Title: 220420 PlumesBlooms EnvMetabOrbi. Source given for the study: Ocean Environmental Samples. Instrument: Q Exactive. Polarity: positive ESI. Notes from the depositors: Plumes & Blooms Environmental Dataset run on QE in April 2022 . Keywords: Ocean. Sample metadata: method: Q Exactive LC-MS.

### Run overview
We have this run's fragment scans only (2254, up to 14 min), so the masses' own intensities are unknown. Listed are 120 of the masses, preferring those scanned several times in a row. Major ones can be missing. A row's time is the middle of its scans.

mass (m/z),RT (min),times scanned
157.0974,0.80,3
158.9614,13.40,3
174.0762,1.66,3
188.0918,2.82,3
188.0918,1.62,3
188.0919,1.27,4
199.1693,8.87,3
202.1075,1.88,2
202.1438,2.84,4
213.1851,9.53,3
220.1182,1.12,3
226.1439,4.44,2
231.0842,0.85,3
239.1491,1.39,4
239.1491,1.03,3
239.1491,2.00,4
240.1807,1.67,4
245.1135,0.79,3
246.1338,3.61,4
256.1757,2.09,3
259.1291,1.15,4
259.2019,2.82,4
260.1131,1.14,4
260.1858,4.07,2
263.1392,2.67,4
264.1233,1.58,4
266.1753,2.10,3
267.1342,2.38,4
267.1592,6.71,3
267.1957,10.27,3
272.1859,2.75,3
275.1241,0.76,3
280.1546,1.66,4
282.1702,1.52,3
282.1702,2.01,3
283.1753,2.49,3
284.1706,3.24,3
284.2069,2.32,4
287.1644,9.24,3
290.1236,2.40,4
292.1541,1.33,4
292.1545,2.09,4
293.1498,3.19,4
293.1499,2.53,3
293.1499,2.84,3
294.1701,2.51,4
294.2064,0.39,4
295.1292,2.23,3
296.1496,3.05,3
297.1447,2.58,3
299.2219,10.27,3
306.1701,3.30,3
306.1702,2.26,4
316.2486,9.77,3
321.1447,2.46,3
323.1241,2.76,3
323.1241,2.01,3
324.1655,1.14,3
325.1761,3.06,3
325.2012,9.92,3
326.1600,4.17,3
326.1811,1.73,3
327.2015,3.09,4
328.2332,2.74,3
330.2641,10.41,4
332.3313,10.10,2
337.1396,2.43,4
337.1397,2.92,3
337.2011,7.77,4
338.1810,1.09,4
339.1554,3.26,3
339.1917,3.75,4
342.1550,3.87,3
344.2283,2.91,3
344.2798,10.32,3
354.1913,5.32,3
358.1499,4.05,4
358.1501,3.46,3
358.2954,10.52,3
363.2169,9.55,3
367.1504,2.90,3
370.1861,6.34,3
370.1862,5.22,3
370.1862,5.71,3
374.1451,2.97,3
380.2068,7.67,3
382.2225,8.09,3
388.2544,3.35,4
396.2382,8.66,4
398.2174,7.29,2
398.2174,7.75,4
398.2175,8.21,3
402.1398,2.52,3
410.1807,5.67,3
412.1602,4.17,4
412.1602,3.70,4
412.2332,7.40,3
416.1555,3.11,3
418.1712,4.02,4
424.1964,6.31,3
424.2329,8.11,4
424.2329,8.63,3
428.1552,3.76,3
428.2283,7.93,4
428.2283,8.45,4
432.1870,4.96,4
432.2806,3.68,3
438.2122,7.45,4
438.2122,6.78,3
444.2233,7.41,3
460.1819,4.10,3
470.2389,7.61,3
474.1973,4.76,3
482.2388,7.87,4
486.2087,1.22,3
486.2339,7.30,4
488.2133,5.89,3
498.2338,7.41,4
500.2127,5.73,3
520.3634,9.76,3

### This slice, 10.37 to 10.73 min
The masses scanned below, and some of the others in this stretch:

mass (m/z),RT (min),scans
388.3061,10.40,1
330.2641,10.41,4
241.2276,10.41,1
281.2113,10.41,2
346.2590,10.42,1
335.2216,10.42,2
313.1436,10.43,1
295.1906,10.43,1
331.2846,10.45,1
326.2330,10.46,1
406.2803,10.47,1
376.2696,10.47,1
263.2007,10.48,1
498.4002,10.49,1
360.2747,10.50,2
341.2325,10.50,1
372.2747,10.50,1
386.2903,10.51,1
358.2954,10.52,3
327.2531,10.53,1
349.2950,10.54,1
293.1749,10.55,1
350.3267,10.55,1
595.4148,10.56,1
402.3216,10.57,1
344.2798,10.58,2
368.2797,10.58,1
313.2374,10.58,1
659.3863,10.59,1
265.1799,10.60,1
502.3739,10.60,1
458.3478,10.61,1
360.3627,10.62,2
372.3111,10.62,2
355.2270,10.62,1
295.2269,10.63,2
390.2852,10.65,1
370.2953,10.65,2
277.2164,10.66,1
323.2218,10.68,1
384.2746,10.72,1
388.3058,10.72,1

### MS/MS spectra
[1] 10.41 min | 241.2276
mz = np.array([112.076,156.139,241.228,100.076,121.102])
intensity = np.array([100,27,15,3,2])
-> Composition C14H29N2O+; not identified further. Confidence 0.99.
Possible structures for C14H28N2O [M+H]+ (probability):
  N,N-dibutylpiperidine-1-carboxamide, CCCCN(CCCC)C(=O)N1CCCCC1 (0.30)
  not listed (0.70)
Fragment ions:
  241.228 C14H29N2O+ (precursor)
  156.139 C9H18NO+
  112.076 C6H10NO+

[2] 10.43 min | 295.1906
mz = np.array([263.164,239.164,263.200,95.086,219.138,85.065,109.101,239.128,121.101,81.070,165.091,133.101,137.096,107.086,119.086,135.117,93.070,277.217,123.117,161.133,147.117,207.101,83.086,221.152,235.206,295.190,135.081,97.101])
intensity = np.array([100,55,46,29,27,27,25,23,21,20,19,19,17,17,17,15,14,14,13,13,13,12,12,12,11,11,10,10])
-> Composition C17H27O4+; not identified further. May be an in-source fragment. Confidence 1.00.
Fragment ions:
  295.190 C17H27O4+ (precursor)
  263.164 C16H23O3+
  239.164 C14H23O3+
  239.128 C13H19O4+
  219.138 C14H19O2+
  207.101 C12H15O3+
  165.091 C10H13O2+
  161.133 C12H17+
  147.117 C11H15+
  137.096 C9H13O+
  135.117 C10H15+
  135.081 C9H11O+
  133.101 C10H13+
  123.117 C9H15+
  121.101 C9H13+
  119.086 C9H11+
  109.101 C8H13+
  107.086 C8H11+
  97.101 C7H13+
  95.086 C7H11+
  93.070 C7H9+
  85.065 C5H9O+
  83.086 C6H11+
  81.070 C6H9+

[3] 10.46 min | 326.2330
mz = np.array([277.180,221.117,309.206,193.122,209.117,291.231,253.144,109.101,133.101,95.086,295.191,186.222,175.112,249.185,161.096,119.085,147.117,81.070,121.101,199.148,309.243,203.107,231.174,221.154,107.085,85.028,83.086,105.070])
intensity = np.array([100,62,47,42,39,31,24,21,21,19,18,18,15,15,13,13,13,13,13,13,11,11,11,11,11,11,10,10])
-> Ion C18H32NO4+, likely [M+NH4]+ of C18H28O4; structure open. Confidence 0.95.
Fragment ions:
  309.206 C18H29O4+
  295.191 C17H27O4+
  277.180 C17H25O3+
  253.144 C14H21O4+
  249.185 C16H25O2+
  231.174 C16H23O+
  221.154 C14H21O2+
  209.117 C12H17O3+
  199.148 C15H19+
  193.122 C12H17O2+
  186.222 C12H28N+
  175.112 C12H15O+
  161.096 C11H13O+
  147.117 C11H15+
  133.101 C10H13+
  121.101 C9H13+
  119.085 C9H11+
  109.101 C8H13+
  107.085 C8H11+
  105.070 C8H9+
  95.086 C7H11+
  85.028 C4H5O2+
  83.086 C6H11+
  81.070 C6H9+

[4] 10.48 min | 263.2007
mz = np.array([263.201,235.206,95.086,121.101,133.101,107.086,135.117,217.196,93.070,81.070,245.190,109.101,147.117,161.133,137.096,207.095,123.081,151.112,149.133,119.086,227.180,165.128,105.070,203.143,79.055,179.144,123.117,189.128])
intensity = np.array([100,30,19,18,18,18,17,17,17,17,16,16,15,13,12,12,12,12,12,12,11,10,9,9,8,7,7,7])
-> Composition C17H27O2+; not identified further. Confidence 1.00.
Fragment ions:
  263.201 C17H27O2+ (precursor)
  245.190 C17H25O+
  235.206 C16H27O+
  227.180 C17H23+
  217.196 C16H25+
  203.143 C14H19O+
  189.128 C13H17O+
  179.144 C12H19O+
  165.128 C11H17O+
  161.133 C12H17+
  151.112 C10H15O+
  149.133 C11H17+
  147.117 C11H15+
  137.096 C9H13O+
  135.117 C10H15+
  133.101 C10H13+
  123.117 C9H15+
  123.081 C8H11O+
  121.101 C9H13+
  119.086 C9H11+
  109.101 C8H13+
  107.086 C8H11+
  105.070 C8H9+
  95.086 C7H11+
  93.070 C7H9+
  81.070 C6H9+
  79.055 C6H7+

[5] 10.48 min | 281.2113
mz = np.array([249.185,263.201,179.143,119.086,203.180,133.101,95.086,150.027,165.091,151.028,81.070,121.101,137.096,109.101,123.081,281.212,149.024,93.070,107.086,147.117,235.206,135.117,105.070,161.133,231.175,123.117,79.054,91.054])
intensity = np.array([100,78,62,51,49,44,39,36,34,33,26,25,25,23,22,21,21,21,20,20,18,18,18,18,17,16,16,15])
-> Composition C17H29O3+; not identified further. Confidence 1.00.
Fragment ions:
  281.212 C17H29O3+ (precursor)
  263.201 C17H27O2+
  249.185 C16H25O2+
  235.206 C16H27O+
  231.175 C16H23O+
  203.180 C15H23+
  179.143 C12H19O+
  165.091 C10H13O2+
  161.133 C12H17+
  147.117 C11H15+
  137.096 C9H13O+
  135.117 C10H15+
  133.101 C10H13+
  123.117 C9H15+
  123.081 C8H11O+
  121.101 C9H13+
  119.086 C9H11+
  109.101 C8H13+
  107.086 C8H11+
  105.070 C8H9+
  95.086 C7H11+
  93.070 C7H9+
  91.054 C7H7+
  81.070 C6H9+
  79.054 C6H7+

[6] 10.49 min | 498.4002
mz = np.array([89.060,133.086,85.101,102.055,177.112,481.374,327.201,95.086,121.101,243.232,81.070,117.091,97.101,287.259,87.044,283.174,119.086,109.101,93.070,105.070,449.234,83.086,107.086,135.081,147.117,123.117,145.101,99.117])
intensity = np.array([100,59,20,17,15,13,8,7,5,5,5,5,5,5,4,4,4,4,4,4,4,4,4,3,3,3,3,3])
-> Ion C25H56NO8+, likely [M+NH4]+ of C25H52O8; structure open. Confidence 0.96. Class: Organooxygen compounds.
Possible structures for C25H52O8 [M+NH4]+ (probability):
  CCCCCCCCCCCOCCOCCOCCOCCOCCOCCOCCO (0.37)
  not listed (0.63)
Fragment ions:
  481.374 C25H53O8+
  327.201 C14H31O8+
  243.232 C15H31O2+
  177.112 C8H17O4+
  133.086 C6H13O3+
  121.101 C9H13+
  119.086 C9H11+
  117.091 C6H13O2+
  109.101 C8H13+
  97.101 C7H13+
  95.086 C7H11+
  89.060 C4H9O2+
  87.044 C4H7O2+
  85.101 C6H13+
  81.070 C6H9+

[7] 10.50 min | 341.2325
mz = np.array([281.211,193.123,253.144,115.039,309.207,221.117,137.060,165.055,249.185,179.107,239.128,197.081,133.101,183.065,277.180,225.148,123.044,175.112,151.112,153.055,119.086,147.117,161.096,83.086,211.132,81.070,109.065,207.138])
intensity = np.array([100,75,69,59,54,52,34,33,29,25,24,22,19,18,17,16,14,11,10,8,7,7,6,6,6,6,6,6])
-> Ion C19H33O5+, likely [M+H]+ of C19H32O5; structure open. Confidence 0.90.
Fragment ions:
  309.207 C18H29O4+
  281.211 C17H29O3+
  277.180 C17H25O3+
  253.144 C14H21O4+
  249.185 C16H25O2+
  239.128 C13H19O4+
  225.148 C13H21O3+
  211.132 C12H19O3+
  207.138 C13H19O2+
  197.081 C10H13O4+
  193.123 C12H17O2+
  183.065 C9H11O4+
  179.107 C11H15O2+
  175.112 C12H15O+
  165.055 C9H9O3+
  161.096 C11H13O+
  153.055 C8H9O3+
  151.112 C10H15O+
  147.117 C11H15+
  137.060 C8H9O2+
  133.101 C10H13+
  123.044 C7H7O2+
  119.086 C9H11+
  115.039 C5H7O3+
  109.065 C7H9O+
  83.086 C6H11+
  81.070 C6H9+

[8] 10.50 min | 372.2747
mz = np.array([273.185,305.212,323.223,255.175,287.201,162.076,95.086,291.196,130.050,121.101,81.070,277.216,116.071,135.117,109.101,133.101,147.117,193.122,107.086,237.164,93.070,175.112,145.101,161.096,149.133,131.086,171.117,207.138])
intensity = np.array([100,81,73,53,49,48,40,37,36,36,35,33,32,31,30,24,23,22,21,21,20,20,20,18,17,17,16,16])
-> Composition C20H38NO5+; not identified further. Confidence 1.00.
Fragment ions:
  305.212 C19H29O3+
  291.196 C18H27O3+
  287.201 C19H27O2+
  277.216 C18H29O2+
  273.185 C18H25O2+
  255.175 C18H23O+
  193.122 C12H17O2+
  175.112 C12H15O+
  171.117 C13H15+
  162.076 C6H12NO4+
  161.096 C11H13O+
  149.133 C11H17+
  147.117 C11H15+
  145.101 C11H13+
  135.117 C10H15+
  133.101 C10H13+
  131.086 C10H11+
  121.101 C9H13+
  109.101 C8H13+
  107.086 C8H11+
  95.086 C7H11+
  93.070 C7H9+
  81.070 C6H9+

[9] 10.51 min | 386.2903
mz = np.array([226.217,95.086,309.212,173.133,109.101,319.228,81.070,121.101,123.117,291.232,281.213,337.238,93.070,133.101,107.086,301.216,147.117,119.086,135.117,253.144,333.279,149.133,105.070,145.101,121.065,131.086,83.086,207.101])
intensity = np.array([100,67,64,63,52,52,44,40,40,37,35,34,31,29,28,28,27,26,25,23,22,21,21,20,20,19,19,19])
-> Composition C21H40NO5+; not identified further. Confidence 0.93.
Fragment ions:
  337.238 C20H33O4+
  301.216 C20H29O2+
  291.232 C19H31O2+
  226.217 C14H28NO+
  207.101 C12H15O3+
  173.133 C13H17+
  149.133 C11H17+
  147.117 C11H15+
  145.101 C11H13+
  135.117 C10H15+
  133.101 C10H13+
  131.086 C10H11+
  123.117 C9H15+
  121.101 C9H13+
  121.065 C8H9O+
  119.086 C9H11+
  109.101 C8H13+
  107.086 C8H11+
  105.070 C8H9+
  95.086 C7H11+
  93.070 C7H9+
  83.086 C6H11+
  81.070 C6H9+

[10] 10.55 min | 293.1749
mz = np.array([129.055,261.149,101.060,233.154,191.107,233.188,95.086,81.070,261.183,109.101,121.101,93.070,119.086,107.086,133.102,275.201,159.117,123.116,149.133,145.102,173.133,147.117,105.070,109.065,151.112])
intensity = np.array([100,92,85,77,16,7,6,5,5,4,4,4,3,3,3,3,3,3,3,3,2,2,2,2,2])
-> Ion C17H25O4+, likely [M+H]+ of C17H24O4; structure open. Confidence 0.99.
Possible structures for C17H24O4 [M+H]+ (probability):
  COC(=O)CCCC(=O)c1cc(C(C)C)c(OC)cc1C (0.11)
  methyl 5-(4-ethoxy-2,3,6-trimethylphenyl)-5-oxopentanoate, CCOc1cc(C)c(C(=O)CCCC(=O)OC)c(C)c1C (0.06)
  not listed (0.83)
Fragment ions:
  261.149 C16H21O3+
  233.154 C15H21O2+
  191.107 C12H15O2+
  129.055 C6H9O3+
  101.060 C5H9O2+
  95.086 C7H11+
  81.070 C6H9+

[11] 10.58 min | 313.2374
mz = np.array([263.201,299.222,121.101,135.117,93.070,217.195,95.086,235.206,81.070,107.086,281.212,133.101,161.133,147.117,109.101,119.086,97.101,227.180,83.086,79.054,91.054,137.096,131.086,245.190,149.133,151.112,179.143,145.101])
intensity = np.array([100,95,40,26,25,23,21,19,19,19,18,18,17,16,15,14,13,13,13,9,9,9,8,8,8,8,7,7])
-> Ion C18H33O4+, likely [M+H]+ of C18H32O4; structure open. Confidence 0.84.
Fragment ions:
  299.222 C17H31O4+
  281.212 C17H29O3+
  263.201 C17H27O2+
  245.190 C17H25O+
  235.206 C16H27O+
  227.180 C17H23+
  217.195 C16H25+
  179.143 C12H19O+
  161.133 C12H17+
  151.112 C10H15O+
  149.133 C11H17+
  147.117 C11H15+
  145.101 C11H13+
  137.096 C9H13O+
  135.117 C10H15+
  133.101 C10H13+
  131.086 C10H11+
  121.101 C9H13+
  119.086 C9H11+
  109.101 C8H13+
  107.086 C8H11+
  97.101 C7H13+
  95.086 C7H11+
  93.070 C7H9+
  91.054 C7H7+
  83.086 C6H11+
  81.070 C6H9+
  79.054 C6H7+

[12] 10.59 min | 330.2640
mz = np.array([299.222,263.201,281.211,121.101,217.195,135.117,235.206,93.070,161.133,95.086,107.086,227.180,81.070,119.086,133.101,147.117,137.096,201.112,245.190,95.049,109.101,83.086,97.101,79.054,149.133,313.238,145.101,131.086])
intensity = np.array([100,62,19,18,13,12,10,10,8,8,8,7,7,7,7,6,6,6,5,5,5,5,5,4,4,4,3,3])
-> Composition C18H36NO4+; not identified further. Confidence 1.00.
Fragment ions:
  299.222 C17H31O4+
  281.211 C17H29O3+
  263.201 C17H27O2+
  245.190 C17H25O+
  235.206 C16H27O+
  227.180 C17H23+
  217.195 C16H25+
  201.112 C10H17O4+
  161.133 C12H17+
  147.117 C11H15+
  137.096 C9H13O+
  135.117 C10H15+
  133.101 C10H13+
  121.101 C9H13+
  119.086 C9H11+
  109.101 C8H13+
  107.086 C8H11+
  97.101 C7H13+
  95.086 C7H11+
  95.049 C6H7O+
  93.070 C7H9+
  83.086 C6H11+
  81.070 C6H9+
  79.054 C6H7+

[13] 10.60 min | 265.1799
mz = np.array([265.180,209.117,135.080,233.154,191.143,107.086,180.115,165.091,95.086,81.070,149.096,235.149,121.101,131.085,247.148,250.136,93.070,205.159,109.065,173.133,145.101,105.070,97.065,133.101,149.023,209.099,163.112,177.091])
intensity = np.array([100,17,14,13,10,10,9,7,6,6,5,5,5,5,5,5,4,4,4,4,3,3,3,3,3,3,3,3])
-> Composition C16H25O3+; not identified further. Confidence 0.99.
Fragment ions:
  265.180 C16H25O3+ (precursor)
  233.154 C15H21O2+
  209.117 C12H17O3+
  205.159 C14H21O+
  191.143 C13H19O+
  180.115 C11H16O2+•
  177.091 C11H13O2+
  173.133 C13H17+
  165.091 C10H13O2+
  163.112 C11H15O+
  149.096 C10H13O+
  145.101 C11H13+
  135.080 C9H11O+
  133.101 C10H13+
  131.085 C10H11+
  121.101 C9H13+
  109.065 C7H9O+
  107.086 C8H11+
  105.070 C8H9+
  97.065 C6H9O+
  95.086 C7H11+
  93.070 C7H9+
  81.070 C6H9+

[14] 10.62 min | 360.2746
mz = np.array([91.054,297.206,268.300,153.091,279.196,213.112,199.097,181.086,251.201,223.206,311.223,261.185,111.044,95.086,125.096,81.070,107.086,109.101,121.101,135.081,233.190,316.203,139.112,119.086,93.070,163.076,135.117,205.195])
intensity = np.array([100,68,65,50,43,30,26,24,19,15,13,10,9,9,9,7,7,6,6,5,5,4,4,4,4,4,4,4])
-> Composition C19H38NO5+; not identified further. Confidence 0.95.
Fragment ions:
  297.206 C17H29O4+
  279.196 C17H27O3+
  261.185 C17H25O2+
  251.201 C16H27O2+
  233.190 C16H25O+
  223.206 C15H27O+
  181.086 C10H13O3+
  153.091 C9H13O2+
  139.112 C9H15O+
  135.081 C9H11O+
  125.096 C8H13O+
  121.101 C9H13+
  119.086 C9H11+
  111.044 C6H7O2+
  109.101 C8H13+
  107.086 C8H11+
  95.086 C7H11+
  91.054 C7H7+
  81.070 C6H9+

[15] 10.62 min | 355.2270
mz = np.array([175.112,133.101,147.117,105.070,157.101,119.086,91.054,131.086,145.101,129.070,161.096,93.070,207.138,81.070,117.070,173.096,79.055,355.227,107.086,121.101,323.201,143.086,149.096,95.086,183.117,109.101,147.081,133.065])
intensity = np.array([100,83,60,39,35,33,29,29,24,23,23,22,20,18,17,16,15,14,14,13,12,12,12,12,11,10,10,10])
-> Composition C23H31O3+; not identified further. Confidence 1.00.
Fragment ions:
  355.227 C23H31O3+ (precursor)
  323.201 C22H27O2+
  207.138 C13H19O2+
  183.117 C14H15+
  175.112 C12H15O+
  173.096 C12H13O+
  161.096 C11H13O+
  157.101 C12H13+
  149.096 C10H13O+
  147.117 C11H15+
  147.081 C10H11O+
  145.101 C11H13+
  143.086 C11H11+
  133.101 C10H13+
  133.065 C9H9O+
  131.086 C10H11+
  129.070 C10H9+
  121.101 C9H13+
  119.086 C9H11+
  117.070 C9H9+
  109.101 C8H13+
  107.086 C8H11+
  105.070 C8H9+
  95.086 C7H11+
  93.070 C7H9+
  91.054 C7H7+
  81.070 C6H9+
  79.055 C6H7+

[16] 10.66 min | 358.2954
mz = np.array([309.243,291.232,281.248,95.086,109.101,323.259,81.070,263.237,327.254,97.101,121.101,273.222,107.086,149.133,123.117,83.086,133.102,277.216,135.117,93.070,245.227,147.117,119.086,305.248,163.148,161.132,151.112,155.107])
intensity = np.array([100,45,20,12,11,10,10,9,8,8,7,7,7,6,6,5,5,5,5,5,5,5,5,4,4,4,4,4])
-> Ion C20H40NO4+, likely [M+NH4]+ of C20H36O4; structure open. Confidence 0.98.
Fragment ions:
  327.254 C19H35O4+
  323.259 C20H35O3+
  309.243 C19H33O3+
  305.248 C20H33O2+
  291.232 C19H31O2+
  281.248 C18H33O2+
  277.216 C18H29O2+
  273.222 C19H29O+
  263.237 C18H31O+
  245.227 C18H29+
  163.148 C12H19+
  161.132 C12H17+
  149.133 C11H17+
  147.117 C11H15+
  135.117 C10H15+
  133.102 C10H13+
  123.117 C9H15+
  121.101 C9H13+
  119.086 C9H11+
  109.101 C8H13+
  107.086 C8H11+
  97.101 C7H13+
  95.086 C7H11+
  93.070 C7H9+
  83.086 C6H11+
  81.070 C6H9+

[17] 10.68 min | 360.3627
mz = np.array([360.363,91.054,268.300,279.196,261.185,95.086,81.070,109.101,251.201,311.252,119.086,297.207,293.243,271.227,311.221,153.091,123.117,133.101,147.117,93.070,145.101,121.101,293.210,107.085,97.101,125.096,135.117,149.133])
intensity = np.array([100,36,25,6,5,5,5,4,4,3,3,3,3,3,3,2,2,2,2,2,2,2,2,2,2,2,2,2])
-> Composition C25H46N+; not identified further. Confidence 0.98. Class: Benzene and substituted derivatives.
Fragment ions:
  360.363 C25H46N+ (precursor)
  268.300 C18H38N+
  149.133 C11H17+
  147.117 C11H15+
  145.101 C11H13+
  135.117 C10H15+
  133.101 C10H13+
  123.117 C9H15+
  121.101 C9H13+
  119.086 C9H11+
  109.101 C8H13+
  107.085 C8H11+
  97.101 C7H13+
  95.086 C7H11+
  93.070 C7H9+
  91.054 C7H7+
  81.070 C6H9+

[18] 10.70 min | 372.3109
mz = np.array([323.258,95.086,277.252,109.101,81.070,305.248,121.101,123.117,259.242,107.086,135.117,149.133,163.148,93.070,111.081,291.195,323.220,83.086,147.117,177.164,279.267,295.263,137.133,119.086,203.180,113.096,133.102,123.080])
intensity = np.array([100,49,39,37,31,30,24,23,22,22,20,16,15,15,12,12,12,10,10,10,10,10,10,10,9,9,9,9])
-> Ion C21H42NO4+, likely [M+NH4]+ of C21H38O4; structure open. Confidence 0.97.
Fragment ions:
  323.258 C20H35O3+
  305.248 C20H33O2+
  295.263 C19H35O2+
  277.252 C19H33O+
  259.242 C19H31+
  203.180 C15H23+
  177.164 C13H21+
  163.148 C12H19+
  149.133 C11H17+
  147.117 C11H15+
  137.133 C10H17+
  135.117 C10H15+
  133.102 C10H13+
  123.117 C9H15+
  123.080 C8H11O+
  121.101 C9H13+
  119.086 C9H11+
  113.096 C7H13O+
  111.081 C7H11O+
  109.101 C8H13+
  107.086 C8H11+
  95.086 C7H11+
  93.070 C7H9+
  83.086 C6H11+
  81.070 C6H9+

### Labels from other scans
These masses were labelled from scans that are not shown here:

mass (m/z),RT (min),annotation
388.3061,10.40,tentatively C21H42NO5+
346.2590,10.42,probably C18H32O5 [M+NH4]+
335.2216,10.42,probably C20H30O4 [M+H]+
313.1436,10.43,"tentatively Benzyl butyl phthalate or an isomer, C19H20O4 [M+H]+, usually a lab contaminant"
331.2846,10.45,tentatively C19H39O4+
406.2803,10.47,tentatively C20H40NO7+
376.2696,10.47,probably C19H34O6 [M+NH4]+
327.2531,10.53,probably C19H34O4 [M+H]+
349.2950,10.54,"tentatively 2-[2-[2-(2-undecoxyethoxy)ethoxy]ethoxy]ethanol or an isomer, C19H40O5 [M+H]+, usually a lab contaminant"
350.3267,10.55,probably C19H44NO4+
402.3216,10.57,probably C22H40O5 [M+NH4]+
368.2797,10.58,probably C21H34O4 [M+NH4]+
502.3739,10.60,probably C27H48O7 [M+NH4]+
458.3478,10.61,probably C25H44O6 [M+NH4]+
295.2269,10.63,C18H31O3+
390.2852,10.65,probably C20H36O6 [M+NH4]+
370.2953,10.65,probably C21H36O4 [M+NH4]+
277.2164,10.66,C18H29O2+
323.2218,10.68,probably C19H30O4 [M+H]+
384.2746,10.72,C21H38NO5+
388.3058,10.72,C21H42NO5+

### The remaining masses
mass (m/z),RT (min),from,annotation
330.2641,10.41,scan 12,C18H36NO4+
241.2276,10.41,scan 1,C14H29N2O+
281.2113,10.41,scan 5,C17H29O3+
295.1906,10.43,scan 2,C17H27O4+
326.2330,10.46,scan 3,probably C18H28O4 [M+NH4]+
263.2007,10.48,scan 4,C17H27O2+
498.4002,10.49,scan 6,probably C25H52O8 [M+NH4]+
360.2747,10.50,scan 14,C19H38NO5+
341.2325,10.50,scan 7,probably C19H32O5 [M+H]+
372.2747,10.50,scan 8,C20H38NO5+
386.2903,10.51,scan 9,C21H40NO5+
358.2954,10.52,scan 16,probably C20H36O4 [M+NH4]+
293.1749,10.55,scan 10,probably C17H24O4 [M+H]+
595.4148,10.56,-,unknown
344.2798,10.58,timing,probably [M+NH4]+ of the molecule that gives 327.2531 (C19H34O4)
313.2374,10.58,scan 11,probably C18H32O4 [M+H]+
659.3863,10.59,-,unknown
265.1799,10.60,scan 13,C16H25O3+
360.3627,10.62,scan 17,C25H46N+
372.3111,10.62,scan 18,probably C21H38O4 [M+NH4]+
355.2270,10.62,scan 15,C23H31O3+

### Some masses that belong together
- At 10.53 min, 2 masses probably come from one molecule, C19H34O4: 327.2531 [M+H]+ and 344.2798 [M+NH4]+.